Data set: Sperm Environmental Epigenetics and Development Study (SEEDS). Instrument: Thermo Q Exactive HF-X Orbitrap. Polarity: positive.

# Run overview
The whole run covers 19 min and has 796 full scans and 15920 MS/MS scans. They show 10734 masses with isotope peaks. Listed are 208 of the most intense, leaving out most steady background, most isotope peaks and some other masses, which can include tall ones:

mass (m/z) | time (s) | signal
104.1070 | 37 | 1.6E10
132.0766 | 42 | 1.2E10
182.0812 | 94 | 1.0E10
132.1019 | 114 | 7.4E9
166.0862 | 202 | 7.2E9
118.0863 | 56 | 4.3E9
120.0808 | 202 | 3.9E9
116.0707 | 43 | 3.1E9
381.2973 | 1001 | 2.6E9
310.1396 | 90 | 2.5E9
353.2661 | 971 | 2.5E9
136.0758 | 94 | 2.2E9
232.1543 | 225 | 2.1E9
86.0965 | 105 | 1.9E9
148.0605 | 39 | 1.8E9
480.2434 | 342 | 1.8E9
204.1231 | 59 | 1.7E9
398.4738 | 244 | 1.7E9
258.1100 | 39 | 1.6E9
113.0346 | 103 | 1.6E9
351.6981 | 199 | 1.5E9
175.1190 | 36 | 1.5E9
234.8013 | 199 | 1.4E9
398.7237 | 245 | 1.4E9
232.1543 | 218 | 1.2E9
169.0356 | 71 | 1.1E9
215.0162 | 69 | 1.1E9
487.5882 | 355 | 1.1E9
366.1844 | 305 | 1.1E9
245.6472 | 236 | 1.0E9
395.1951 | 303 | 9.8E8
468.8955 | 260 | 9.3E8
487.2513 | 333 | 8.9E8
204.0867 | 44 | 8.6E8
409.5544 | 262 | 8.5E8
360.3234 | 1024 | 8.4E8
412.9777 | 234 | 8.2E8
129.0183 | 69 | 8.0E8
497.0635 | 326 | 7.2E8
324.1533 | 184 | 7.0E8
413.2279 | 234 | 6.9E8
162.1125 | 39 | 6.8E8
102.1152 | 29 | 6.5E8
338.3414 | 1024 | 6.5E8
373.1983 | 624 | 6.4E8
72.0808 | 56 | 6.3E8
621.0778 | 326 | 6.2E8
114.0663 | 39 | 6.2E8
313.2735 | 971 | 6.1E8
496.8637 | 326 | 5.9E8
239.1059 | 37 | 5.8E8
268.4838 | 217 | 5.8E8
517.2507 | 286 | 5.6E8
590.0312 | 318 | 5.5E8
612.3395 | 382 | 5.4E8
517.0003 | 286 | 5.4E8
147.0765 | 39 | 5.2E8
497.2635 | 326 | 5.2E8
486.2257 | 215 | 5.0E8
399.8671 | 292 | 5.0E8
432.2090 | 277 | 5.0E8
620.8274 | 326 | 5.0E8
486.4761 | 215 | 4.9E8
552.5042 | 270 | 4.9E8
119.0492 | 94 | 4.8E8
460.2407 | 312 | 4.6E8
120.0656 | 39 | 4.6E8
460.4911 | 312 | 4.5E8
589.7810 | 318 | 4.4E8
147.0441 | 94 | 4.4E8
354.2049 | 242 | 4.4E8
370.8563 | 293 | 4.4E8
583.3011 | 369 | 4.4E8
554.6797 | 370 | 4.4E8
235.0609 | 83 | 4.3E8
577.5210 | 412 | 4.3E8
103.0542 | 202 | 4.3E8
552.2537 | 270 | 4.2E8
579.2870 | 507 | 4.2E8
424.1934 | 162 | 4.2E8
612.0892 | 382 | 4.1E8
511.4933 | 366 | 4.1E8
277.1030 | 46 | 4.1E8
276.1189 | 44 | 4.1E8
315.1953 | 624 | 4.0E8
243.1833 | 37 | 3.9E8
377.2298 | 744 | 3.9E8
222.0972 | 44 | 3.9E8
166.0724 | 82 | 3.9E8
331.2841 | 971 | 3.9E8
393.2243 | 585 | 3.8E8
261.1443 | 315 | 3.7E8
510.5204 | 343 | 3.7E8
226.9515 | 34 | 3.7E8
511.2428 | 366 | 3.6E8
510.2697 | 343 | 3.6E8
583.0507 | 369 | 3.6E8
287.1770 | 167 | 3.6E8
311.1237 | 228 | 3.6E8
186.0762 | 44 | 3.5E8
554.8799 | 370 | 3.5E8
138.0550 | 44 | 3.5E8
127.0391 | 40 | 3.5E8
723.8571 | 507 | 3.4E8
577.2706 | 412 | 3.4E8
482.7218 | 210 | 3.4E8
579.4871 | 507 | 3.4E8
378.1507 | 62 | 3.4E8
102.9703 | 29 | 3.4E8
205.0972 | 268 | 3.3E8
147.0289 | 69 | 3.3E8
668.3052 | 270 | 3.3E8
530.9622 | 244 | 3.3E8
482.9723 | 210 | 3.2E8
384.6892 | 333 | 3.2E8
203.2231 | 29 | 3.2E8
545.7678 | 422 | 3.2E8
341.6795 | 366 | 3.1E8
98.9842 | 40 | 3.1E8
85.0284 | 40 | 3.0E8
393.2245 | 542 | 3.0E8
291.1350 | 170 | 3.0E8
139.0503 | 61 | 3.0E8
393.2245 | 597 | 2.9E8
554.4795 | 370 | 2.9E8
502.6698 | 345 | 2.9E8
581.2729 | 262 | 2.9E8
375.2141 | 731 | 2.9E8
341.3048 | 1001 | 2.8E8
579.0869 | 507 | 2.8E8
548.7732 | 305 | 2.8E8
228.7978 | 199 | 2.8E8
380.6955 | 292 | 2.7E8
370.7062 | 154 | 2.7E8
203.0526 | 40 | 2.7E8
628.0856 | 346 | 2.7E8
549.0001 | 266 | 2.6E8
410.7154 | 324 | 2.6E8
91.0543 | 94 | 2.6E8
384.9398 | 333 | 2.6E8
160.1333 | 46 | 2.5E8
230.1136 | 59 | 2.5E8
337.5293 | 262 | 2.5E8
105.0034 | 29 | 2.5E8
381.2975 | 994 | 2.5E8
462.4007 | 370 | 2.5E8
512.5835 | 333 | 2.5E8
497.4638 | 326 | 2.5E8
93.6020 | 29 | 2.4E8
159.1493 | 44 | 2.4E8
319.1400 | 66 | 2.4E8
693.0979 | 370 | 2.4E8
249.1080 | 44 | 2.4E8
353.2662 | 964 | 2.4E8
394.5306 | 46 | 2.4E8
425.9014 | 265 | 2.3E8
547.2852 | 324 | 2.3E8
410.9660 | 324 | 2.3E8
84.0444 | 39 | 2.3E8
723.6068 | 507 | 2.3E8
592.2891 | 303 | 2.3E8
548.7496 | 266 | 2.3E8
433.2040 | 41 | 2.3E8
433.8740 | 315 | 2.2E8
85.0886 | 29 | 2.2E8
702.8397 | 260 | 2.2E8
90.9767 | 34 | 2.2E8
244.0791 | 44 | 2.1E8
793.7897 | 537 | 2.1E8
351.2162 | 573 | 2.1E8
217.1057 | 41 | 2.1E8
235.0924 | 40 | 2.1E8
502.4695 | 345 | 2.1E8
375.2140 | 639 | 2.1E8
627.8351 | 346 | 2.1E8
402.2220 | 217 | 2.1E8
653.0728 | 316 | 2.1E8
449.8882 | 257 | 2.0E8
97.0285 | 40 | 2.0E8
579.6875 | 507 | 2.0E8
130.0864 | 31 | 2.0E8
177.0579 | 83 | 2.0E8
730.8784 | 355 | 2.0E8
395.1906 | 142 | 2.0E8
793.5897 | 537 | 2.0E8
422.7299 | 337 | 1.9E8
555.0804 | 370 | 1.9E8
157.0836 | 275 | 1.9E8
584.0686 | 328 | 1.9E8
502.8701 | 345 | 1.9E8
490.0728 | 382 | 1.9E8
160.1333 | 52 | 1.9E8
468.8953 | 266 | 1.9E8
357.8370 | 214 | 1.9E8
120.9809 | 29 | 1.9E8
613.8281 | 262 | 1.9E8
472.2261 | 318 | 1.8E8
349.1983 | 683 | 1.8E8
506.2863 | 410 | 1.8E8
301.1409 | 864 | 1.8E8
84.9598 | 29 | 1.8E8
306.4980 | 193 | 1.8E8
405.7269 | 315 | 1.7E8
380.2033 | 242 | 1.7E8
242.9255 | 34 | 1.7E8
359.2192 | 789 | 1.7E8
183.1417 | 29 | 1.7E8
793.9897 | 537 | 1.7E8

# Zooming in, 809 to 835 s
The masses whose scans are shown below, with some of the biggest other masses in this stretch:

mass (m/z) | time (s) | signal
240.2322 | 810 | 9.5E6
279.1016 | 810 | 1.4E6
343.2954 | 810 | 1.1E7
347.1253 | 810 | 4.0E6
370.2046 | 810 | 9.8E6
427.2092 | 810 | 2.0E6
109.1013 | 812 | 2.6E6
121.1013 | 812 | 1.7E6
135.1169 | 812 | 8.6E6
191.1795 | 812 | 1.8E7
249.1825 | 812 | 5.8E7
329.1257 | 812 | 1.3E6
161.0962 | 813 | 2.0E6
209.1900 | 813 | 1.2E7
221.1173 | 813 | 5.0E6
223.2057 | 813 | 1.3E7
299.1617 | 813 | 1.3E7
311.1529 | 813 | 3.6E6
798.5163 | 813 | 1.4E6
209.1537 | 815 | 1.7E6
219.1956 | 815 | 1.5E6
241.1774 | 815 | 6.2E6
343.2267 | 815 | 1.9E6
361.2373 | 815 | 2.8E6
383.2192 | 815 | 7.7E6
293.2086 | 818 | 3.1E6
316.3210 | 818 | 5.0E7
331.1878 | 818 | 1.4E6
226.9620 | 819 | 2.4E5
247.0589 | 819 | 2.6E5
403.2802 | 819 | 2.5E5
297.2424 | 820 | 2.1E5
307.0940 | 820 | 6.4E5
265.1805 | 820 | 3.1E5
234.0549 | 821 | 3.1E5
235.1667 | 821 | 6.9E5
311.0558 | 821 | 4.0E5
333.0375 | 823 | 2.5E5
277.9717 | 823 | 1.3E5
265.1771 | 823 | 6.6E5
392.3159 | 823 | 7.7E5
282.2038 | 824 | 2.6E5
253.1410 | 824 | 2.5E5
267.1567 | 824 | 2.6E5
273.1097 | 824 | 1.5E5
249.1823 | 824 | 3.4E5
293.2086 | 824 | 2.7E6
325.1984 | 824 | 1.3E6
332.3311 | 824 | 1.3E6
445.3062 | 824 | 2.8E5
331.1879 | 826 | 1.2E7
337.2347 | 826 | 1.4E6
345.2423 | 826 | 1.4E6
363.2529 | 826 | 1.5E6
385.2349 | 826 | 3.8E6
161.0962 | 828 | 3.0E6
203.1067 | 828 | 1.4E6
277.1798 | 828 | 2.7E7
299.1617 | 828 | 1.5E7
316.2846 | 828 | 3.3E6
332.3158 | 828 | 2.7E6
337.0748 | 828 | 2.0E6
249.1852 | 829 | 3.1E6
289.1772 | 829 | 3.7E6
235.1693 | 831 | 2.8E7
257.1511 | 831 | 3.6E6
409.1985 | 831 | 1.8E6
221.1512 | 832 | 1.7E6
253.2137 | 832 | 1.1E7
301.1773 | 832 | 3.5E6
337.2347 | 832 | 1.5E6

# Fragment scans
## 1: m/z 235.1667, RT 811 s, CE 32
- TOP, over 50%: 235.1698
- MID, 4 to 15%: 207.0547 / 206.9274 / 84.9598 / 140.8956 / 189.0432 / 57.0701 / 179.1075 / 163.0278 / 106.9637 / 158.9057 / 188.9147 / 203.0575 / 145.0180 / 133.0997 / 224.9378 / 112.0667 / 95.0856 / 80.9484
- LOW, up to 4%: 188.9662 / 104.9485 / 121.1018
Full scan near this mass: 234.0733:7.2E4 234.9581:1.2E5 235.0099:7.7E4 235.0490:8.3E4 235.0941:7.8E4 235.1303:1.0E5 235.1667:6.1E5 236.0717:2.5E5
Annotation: By mass alone: 95.0856 C7H11+, 57.0701 C4H9+. Formula: undetermined. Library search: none.

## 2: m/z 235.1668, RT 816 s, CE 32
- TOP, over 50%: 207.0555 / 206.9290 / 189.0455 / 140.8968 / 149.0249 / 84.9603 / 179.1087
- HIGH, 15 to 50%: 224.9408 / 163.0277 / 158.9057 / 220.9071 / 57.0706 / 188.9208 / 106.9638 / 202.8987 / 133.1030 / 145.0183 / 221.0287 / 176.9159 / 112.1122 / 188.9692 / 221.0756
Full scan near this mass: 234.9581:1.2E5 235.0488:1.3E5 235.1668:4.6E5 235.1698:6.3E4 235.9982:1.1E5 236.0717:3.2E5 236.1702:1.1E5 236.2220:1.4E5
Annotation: By mass alone: 112.1122 C7H14N+. Formula: undetermined. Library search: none. The spectrum may be mixed.

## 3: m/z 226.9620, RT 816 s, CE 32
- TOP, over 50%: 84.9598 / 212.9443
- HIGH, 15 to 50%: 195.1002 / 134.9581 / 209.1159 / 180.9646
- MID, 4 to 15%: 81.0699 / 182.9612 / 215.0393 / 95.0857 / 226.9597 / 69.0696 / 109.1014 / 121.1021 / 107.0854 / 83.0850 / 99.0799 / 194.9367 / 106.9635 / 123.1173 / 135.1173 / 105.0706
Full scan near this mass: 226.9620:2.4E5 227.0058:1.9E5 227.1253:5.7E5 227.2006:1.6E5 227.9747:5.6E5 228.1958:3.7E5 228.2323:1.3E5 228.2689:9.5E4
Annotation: Formula: undetermined. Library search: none. The spectrum may be mixed.

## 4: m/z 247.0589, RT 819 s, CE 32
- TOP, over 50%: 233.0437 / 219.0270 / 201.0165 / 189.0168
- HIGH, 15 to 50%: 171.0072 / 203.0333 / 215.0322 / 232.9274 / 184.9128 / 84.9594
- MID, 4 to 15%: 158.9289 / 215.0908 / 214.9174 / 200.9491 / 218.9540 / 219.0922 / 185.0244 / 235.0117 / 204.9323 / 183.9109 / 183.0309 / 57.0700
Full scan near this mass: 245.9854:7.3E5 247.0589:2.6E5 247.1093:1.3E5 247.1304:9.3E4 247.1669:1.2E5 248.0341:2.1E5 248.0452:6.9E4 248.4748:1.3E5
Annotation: Losses from the precursor: C2H4 to 219.0270, CH4O to 215.0322, C2H6O to 201.0165. By mass alone: 57.0700 C4H9+. Formula: undetermined. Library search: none. The spectrum may be mixed.

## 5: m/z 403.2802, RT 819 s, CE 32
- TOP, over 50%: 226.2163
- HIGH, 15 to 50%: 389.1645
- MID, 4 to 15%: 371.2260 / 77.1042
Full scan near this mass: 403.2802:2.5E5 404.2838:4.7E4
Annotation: Tentatively CCCCCCCCCCCC(=O)NCCN(CCOCC(=O)O)CC(=O)O or a related isomer (C20H38N2O6, [M+H]+). Estimated probability 0.56.
Annotated peaks:
- 226.2163 = C14H28NO+

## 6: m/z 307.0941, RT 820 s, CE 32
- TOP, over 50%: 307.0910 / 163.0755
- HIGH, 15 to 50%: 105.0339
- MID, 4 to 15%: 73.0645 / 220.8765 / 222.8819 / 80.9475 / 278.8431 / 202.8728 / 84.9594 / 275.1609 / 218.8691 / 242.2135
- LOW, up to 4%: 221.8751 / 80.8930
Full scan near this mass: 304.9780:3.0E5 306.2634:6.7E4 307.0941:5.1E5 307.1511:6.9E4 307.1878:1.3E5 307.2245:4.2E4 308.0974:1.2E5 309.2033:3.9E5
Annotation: By mass alone: 73.0645 C4H9O+. Ranked ion formulas (unconfirmed): C12H20O7P+ 0.38. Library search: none.

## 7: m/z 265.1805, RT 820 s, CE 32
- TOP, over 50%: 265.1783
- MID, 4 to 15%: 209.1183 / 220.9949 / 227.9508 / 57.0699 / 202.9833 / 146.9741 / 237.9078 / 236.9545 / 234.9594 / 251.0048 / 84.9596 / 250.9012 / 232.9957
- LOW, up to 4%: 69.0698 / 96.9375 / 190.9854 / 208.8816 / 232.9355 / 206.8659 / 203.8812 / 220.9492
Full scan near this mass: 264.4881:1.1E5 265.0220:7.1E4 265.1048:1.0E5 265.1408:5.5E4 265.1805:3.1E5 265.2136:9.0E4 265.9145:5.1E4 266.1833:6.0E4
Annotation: Losses from the precursor: C4H8 to 209.1183. By mass alone: 69.0698 C5H9+, 57.0699 C4H9+. Formula: undetermined. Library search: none. The spectrum may be mixed.

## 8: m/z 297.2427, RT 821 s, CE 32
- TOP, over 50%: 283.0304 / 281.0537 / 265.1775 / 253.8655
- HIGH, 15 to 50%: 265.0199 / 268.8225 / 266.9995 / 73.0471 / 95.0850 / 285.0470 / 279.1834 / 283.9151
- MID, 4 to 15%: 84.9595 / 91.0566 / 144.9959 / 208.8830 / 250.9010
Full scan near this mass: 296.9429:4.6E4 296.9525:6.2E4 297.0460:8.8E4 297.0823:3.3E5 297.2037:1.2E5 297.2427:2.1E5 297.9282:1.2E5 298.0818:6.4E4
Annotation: Tentative composition C18H33O3+. This scan alone may not settle the call. Much of the strong signal is not assigned to this ion. The spectrum may be mixed.

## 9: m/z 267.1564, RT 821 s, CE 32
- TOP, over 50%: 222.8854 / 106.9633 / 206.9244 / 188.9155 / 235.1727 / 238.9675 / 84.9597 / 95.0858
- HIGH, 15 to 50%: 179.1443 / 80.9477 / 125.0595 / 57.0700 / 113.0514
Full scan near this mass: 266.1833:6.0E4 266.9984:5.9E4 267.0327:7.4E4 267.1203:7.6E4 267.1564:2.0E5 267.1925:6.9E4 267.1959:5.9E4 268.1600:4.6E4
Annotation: Reads as inorganic or metal-containing ion. Estimated probability 0.80. The spectrum may be mixed.

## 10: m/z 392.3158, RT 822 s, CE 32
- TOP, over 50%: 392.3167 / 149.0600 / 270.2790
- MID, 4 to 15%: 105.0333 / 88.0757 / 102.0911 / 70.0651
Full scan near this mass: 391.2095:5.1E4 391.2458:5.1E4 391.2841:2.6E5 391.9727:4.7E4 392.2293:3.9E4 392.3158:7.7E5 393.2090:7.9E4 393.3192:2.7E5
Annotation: Tentative composition C24H42NO3+. Estimated probability 0.71. Likely class: Benzene and substituted derivatives.
Ranked candidates for C24H41NO3 [M+H]+:
- 19% CCCCCCCCCCCCCN(CCO)CCOC(=O)c1ccccc1 (in silico)
- 81% none of these
Annotated peaks:
- 70.0651 = C4H8N+
- 88.0757 = C4H10NO+
- 102.0911 = C5H12NO+
- 105.0333 = C7H5O+
- 149.0600 = C9H9O2+
- 270.2790 = C17H36NO+
- 392.3167 = precursor

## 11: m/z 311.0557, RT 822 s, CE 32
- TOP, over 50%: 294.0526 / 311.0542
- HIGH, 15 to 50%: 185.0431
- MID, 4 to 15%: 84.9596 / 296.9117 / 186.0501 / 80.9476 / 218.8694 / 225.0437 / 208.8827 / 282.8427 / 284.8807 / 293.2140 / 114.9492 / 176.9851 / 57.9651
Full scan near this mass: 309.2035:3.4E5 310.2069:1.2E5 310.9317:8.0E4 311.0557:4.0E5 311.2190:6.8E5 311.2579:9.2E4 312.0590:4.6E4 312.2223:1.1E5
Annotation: Formula: undetermined. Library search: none. The spectrum may be mixed.

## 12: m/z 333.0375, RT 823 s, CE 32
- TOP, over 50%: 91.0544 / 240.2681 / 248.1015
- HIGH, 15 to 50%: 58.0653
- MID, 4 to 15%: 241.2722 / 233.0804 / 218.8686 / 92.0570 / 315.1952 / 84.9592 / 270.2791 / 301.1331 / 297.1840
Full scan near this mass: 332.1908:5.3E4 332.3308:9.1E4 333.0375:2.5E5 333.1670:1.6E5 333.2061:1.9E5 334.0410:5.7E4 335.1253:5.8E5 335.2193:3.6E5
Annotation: By mass alone: 91.0544 C7H7+, 58.0653 C3H8N+. Commonly read as 91.0544 (benzyl or tropylium), though other structures fit. Formula: undetermined. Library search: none. The spectrum may be mixed.

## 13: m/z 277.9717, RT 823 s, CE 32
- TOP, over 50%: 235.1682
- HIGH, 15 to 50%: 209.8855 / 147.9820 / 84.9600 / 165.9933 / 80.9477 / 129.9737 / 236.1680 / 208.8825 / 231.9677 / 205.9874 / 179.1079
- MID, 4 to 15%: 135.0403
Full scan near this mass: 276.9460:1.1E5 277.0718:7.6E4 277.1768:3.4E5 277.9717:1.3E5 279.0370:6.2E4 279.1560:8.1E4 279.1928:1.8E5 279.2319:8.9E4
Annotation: Reads as inorganic or metal-containing ion. This scan alone may not settle the call. Estimated probability 0.78.

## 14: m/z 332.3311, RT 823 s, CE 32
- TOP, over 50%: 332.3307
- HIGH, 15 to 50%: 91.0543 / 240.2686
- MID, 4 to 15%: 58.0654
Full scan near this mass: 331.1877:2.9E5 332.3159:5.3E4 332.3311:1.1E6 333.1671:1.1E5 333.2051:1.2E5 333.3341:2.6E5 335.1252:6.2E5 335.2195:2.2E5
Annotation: The ion is C23H42N+. Estimated probability 1.00. Likely class: Benzene and substituted derivatives.
Annotated peaks:
- 58.0654 = C3H8N+
- 91.0543 = C7H7+
- 240.2686 = C16H34N+ (loss of C7H8)
- 332.3307 = precursor

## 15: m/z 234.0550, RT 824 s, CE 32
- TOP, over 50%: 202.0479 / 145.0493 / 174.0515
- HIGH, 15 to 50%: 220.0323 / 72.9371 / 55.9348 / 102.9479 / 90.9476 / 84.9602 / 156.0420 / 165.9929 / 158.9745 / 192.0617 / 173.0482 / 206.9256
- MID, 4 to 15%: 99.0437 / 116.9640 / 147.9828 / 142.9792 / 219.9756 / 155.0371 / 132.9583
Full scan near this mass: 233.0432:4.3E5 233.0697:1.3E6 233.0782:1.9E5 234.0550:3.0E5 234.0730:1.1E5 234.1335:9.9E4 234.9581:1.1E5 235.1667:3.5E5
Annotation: Losses from the precursor: C5H8 to 165.9929. By mass alone: 99.0437 C5H7O2+. Formula: undetermined. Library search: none.

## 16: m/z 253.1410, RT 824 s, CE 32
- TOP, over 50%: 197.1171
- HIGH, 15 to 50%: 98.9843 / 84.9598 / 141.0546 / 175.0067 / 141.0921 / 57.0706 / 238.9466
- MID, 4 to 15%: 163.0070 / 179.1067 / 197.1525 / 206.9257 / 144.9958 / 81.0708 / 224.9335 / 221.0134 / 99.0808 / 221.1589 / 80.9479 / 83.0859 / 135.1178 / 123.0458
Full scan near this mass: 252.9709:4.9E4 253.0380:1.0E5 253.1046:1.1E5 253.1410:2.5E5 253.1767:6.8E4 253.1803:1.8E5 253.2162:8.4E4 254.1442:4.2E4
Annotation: Tentative composition C12H22NaO4+. This ion alone may not settle the call. Estimated probability 0.65. The spectrum may be mixed.
Annotated peaks:
- 57.0706 = C4H9+
- 81.0708 = C6H9+
- 83.0859 = C6H11+
- 99.0808 = C6H11O+
- 135.1178 = C10H15+
- 141.0546 = C7H9O3+
- 141.0921 = C8H13O2+
- 179.1067 = C11H15O2+
- 197.1171 = C11H17O3+

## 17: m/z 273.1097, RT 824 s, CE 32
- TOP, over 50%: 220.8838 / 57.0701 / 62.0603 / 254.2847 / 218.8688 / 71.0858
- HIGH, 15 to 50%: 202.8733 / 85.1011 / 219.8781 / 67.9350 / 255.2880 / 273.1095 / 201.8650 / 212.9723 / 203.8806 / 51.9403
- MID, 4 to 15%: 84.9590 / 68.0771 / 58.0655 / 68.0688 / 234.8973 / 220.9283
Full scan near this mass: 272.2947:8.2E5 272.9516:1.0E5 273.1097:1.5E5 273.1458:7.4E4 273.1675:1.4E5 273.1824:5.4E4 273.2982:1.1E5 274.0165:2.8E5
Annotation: Reads as inorganic or metal-containing ion. This scan alone may not settle the call. Estimated probability 0.78. The spectrum may be mixed.

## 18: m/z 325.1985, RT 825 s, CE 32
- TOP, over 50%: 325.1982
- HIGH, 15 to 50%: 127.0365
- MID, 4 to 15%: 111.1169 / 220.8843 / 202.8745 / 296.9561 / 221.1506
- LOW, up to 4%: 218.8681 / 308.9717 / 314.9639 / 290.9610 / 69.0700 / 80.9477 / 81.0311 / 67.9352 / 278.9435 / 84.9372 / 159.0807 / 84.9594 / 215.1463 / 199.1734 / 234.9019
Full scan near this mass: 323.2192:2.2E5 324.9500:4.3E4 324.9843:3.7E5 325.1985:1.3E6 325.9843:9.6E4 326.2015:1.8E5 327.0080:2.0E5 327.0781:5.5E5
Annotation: C16H30NaO5+; most likely C16H30O5 as [M+Na]+. No structure assigned. Estimated probability 0.92. Likely class: Carboxylic acids and derivatives.
Ranked candidates for C16H30O5 [M+Na]+:
- 7% CC(C)C(=O)OCC(C)(C)C(OC(=O)C(C)(C)O)C(C)C (in silico)
- 3% CC(C)C(=O)OC(C(C)C)C(C)(C)COC(=O)C(C)(C)O (in silico)
- 90% none of these
Annotated peaks:
- 69.0700 = C5H9+
- 81.0311 = C3H6NaO+
- 111.1169 = C8H15+
- 127.0365 = C4H8NaO3+
- 159.0807 = C11H11O+
- 221.1506 = C12H22NaO2+
- 325.1982 = precursor

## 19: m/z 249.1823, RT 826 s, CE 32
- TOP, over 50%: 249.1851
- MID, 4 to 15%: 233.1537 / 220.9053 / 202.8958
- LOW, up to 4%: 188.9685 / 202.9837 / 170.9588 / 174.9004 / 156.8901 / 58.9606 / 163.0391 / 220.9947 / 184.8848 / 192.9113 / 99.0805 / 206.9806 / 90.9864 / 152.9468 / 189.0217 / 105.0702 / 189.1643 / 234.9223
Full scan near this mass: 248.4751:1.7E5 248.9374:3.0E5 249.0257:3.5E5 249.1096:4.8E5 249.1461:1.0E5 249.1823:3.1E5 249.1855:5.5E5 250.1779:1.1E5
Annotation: Reads as inorganic or metal-containing ion. Estimated probability 0.80. The spectrum may be mixed.

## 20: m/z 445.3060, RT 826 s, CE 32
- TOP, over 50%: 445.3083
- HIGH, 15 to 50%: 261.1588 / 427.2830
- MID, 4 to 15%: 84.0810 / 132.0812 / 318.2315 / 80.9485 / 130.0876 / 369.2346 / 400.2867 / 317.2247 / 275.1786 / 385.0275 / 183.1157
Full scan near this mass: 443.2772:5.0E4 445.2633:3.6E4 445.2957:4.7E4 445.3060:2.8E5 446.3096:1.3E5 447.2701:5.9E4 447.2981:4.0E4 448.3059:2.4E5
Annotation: Tentative composition C26H41N2O4+. This ion alone may not settle the call.

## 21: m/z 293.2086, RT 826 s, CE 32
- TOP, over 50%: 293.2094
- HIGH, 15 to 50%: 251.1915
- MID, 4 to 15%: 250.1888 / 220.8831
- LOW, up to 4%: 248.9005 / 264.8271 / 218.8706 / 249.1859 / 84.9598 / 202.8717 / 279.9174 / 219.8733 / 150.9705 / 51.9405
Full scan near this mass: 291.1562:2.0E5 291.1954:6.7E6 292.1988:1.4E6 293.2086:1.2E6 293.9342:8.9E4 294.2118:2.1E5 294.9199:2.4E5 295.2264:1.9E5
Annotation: Reads as inorganic or metal-containing ion. This scan alone may not settle the call. Estimated probability 0.78.

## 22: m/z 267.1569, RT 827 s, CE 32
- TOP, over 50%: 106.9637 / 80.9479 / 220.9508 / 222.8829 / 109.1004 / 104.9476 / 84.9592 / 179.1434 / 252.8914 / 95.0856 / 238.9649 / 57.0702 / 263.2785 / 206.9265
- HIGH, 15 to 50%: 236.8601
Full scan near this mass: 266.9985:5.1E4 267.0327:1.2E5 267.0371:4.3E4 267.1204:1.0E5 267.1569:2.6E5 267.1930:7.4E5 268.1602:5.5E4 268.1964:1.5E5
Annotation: Reads as inorganic or metal-containing ion. Estimated probability 0.80. The spectrum may be mixed.

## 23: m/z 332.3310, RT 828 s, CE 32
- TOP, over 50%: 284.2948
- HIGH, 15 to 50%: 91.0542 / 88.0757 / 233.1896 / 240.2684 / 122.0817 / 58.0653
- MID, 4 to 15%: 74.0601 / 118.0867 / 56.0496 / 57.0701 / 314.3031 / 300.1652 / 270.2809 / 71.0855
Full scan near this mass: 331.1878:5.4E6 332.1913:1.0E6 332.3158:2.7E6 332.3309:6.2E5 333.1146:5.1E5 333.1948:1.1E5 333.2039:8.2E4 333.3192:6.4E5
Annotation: The ion is C23H42N+. This scan alone may not settle the call. The spectrum may be mixed.

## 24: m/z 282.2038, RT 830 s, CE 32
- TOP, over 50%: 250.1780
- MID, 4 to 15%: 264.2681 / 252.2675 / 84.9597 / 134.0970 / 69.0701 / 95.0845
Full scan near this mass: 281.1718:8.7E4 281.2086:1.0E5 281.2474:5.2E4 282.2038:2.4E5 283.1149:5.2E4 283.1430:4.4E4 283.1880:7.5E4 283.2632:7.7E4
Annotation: Losses from the precursor: CH4O to 250.1780. By mass alone: 69.0701 C5H9+. Formula: undetermined. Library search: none.

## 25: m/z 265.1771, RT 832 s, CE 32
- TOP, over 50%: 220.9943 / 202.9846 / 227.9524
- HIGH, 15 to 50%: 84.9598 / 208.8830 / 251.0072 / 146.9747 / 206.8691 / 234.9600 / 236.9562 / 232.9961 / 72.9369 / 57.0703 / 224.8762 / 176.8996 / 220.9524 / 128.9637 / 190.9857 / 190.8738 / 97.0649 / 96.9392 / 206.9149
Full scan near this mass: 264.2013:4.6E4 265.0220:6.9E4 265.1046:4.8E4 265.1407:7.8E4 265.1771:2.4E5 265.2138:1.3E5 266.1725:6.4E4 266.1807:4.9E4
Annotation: By mass alone: 97.0649 C6H9O+, 57.0703 C4H9+. Formula: undetermined. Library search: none. The spectrum may be mixed.

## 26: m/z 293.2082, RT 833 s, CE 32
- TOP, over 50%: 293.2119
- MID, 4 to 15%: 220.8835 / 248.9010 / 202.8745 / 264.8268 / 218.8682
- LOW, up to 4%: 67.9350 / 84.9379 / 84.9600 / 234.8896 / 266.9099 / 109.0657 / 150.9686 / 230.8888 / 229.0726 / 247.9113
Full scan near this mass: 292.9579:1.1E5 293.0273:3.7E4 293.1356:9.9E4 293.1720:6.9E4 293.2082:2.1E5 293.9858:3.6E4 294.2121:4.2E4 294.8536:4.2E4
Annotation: Reads as inorganic or metal-containing ion. Estimated probability 0.80. The spectrum may be mixed.

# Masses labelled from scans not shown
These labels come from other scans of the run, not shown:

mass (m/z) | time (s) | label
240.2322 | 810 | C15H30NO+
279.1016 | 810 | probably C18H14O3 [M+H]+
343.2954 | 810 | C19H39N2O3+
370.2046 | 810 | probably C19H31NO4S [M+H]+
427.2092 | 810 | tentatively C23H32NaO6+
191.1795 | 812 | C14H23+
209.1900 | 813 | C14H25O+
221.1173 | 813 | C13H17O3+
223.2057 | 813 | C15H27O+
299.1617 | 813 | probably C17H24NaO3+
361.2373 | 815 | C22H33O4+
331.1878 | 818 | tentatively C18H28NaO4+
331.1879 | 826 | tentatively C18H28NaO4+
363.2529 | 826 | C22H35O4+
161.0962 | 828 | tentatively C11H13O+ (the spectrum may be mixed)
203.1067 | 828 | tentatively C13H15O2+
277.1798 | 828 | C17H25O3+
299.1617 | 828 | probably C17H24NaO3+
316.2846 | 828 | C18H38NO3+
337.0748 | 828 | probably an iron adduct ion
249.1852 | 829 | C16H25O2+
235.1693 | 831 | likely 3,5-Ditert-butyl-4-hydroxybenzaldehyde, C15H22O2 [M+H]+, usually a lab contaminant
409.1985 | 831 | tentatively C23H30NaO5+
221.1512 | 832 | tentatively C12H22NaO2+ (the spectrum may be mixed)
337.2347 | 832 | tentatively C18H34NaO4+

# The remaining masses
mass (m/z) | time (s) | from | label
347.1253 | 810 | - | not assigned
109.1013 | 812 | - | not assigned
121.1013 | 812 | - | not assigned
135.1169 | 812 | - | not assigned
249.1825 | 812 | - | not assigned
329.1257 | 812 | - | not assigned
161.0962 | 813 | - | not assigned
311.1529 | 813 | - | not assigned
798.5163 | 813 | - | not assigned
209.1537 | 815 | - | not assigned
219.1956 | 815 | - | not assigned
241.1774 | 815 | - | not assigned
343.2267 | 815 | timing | probably [M+H-H2O]+ of the molecule that gives 361.2373 (C22H32O4)
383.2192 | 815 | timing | probably [M+Na]+ of the molecule that gives 361.2373 (C22H32O4)
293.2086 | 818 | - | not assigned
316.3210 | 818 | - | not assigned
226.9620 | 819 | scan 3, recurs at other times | not assigned (perhaps background, or a peak's tail)
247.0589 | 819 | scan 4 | not assigned
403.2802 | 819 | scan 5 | tentatively CCCCCCCCCCCC(=O)NCCN(CCOCC(=O)O)CC(=O)O or an isomer, C20H38N2O6 [M+H]+, usually a lab contaminant
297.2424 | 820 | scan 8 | tentatively C18H33O3+ (the spectrum may be mixed)
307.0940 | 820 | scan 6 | not assigned
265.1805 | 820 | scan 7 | not assigned
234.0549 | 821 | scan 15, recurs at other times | not assigned (perhaps background, or a peak's tail)
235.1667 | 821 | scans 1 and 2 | not assigned
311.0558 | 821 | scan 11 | not assigned
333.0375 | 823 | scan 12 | not assigned
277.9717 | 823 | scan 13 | probably an inorganic or metal-containing ion
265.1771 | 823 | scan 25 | not assigned
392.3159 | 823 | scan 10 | tentatively C24H42NO3+
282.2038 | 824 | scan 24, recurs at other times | not assigned (perhaps background, or a peak's tail)
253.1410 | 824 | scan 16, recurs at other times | tentatively C12H22NaO4+ (the spectrum may be mixed) (perhaps background, or a peak's tail)
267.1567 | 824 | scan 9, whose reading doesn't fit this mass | not assigned
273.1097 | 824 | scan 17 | probably an inorganic or metal-containing ion
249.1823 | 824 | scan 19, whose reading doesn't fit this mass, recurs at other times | not assigned (perhaps background, or a peak's tail)
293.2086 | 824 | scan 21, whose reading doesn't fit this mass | not assigned
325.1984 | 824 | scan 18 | probably C16H30O5 [M+Na]+
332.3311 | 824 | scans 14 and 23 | C23H42N+
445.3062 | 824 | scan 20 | tentatively C26H41N2O4+
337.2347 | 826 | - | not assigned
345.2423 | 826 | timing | probably [M+H-H2O]+ of the molecule that gives 363.2529 (C22H34O4)
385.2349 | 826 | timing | probably [M+Na]+ of the molecule that gives 363.2529 (C22H34O4)
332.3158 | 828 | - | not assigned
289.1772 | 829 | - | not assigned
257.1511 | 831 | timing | probably [M+Na]+ of the molecule that gives 235.1693 (likely 3,5-Ditert-butyl-4-hydroxybenzaldehyde), usually a lab contaminant
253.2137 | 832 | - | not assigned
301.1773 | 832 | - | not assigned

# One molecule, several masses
- At 815 s, 3 masses probably come from one molecule, C22H32O4: 361.2373 [M+H]+, 383.2192 [M+Na]+ and 343.2267 [M+H-H2O]+.
- At 826 s, 3 masses probably come from one molecule, C22H34O4: 363.2529 [M+H]+, 385.2349 [M+Na]+ and 345.2423 [M+H-H2O]+.
- At 831 s, 2 masses probably come from one molecule, likely 3,5-Ditert-butyl-4-hydroxybenzaldehyde (C15H22O2), usually a lab contaminant: 235.1693 [M+H]+ and 257.1511 [M+Na]+.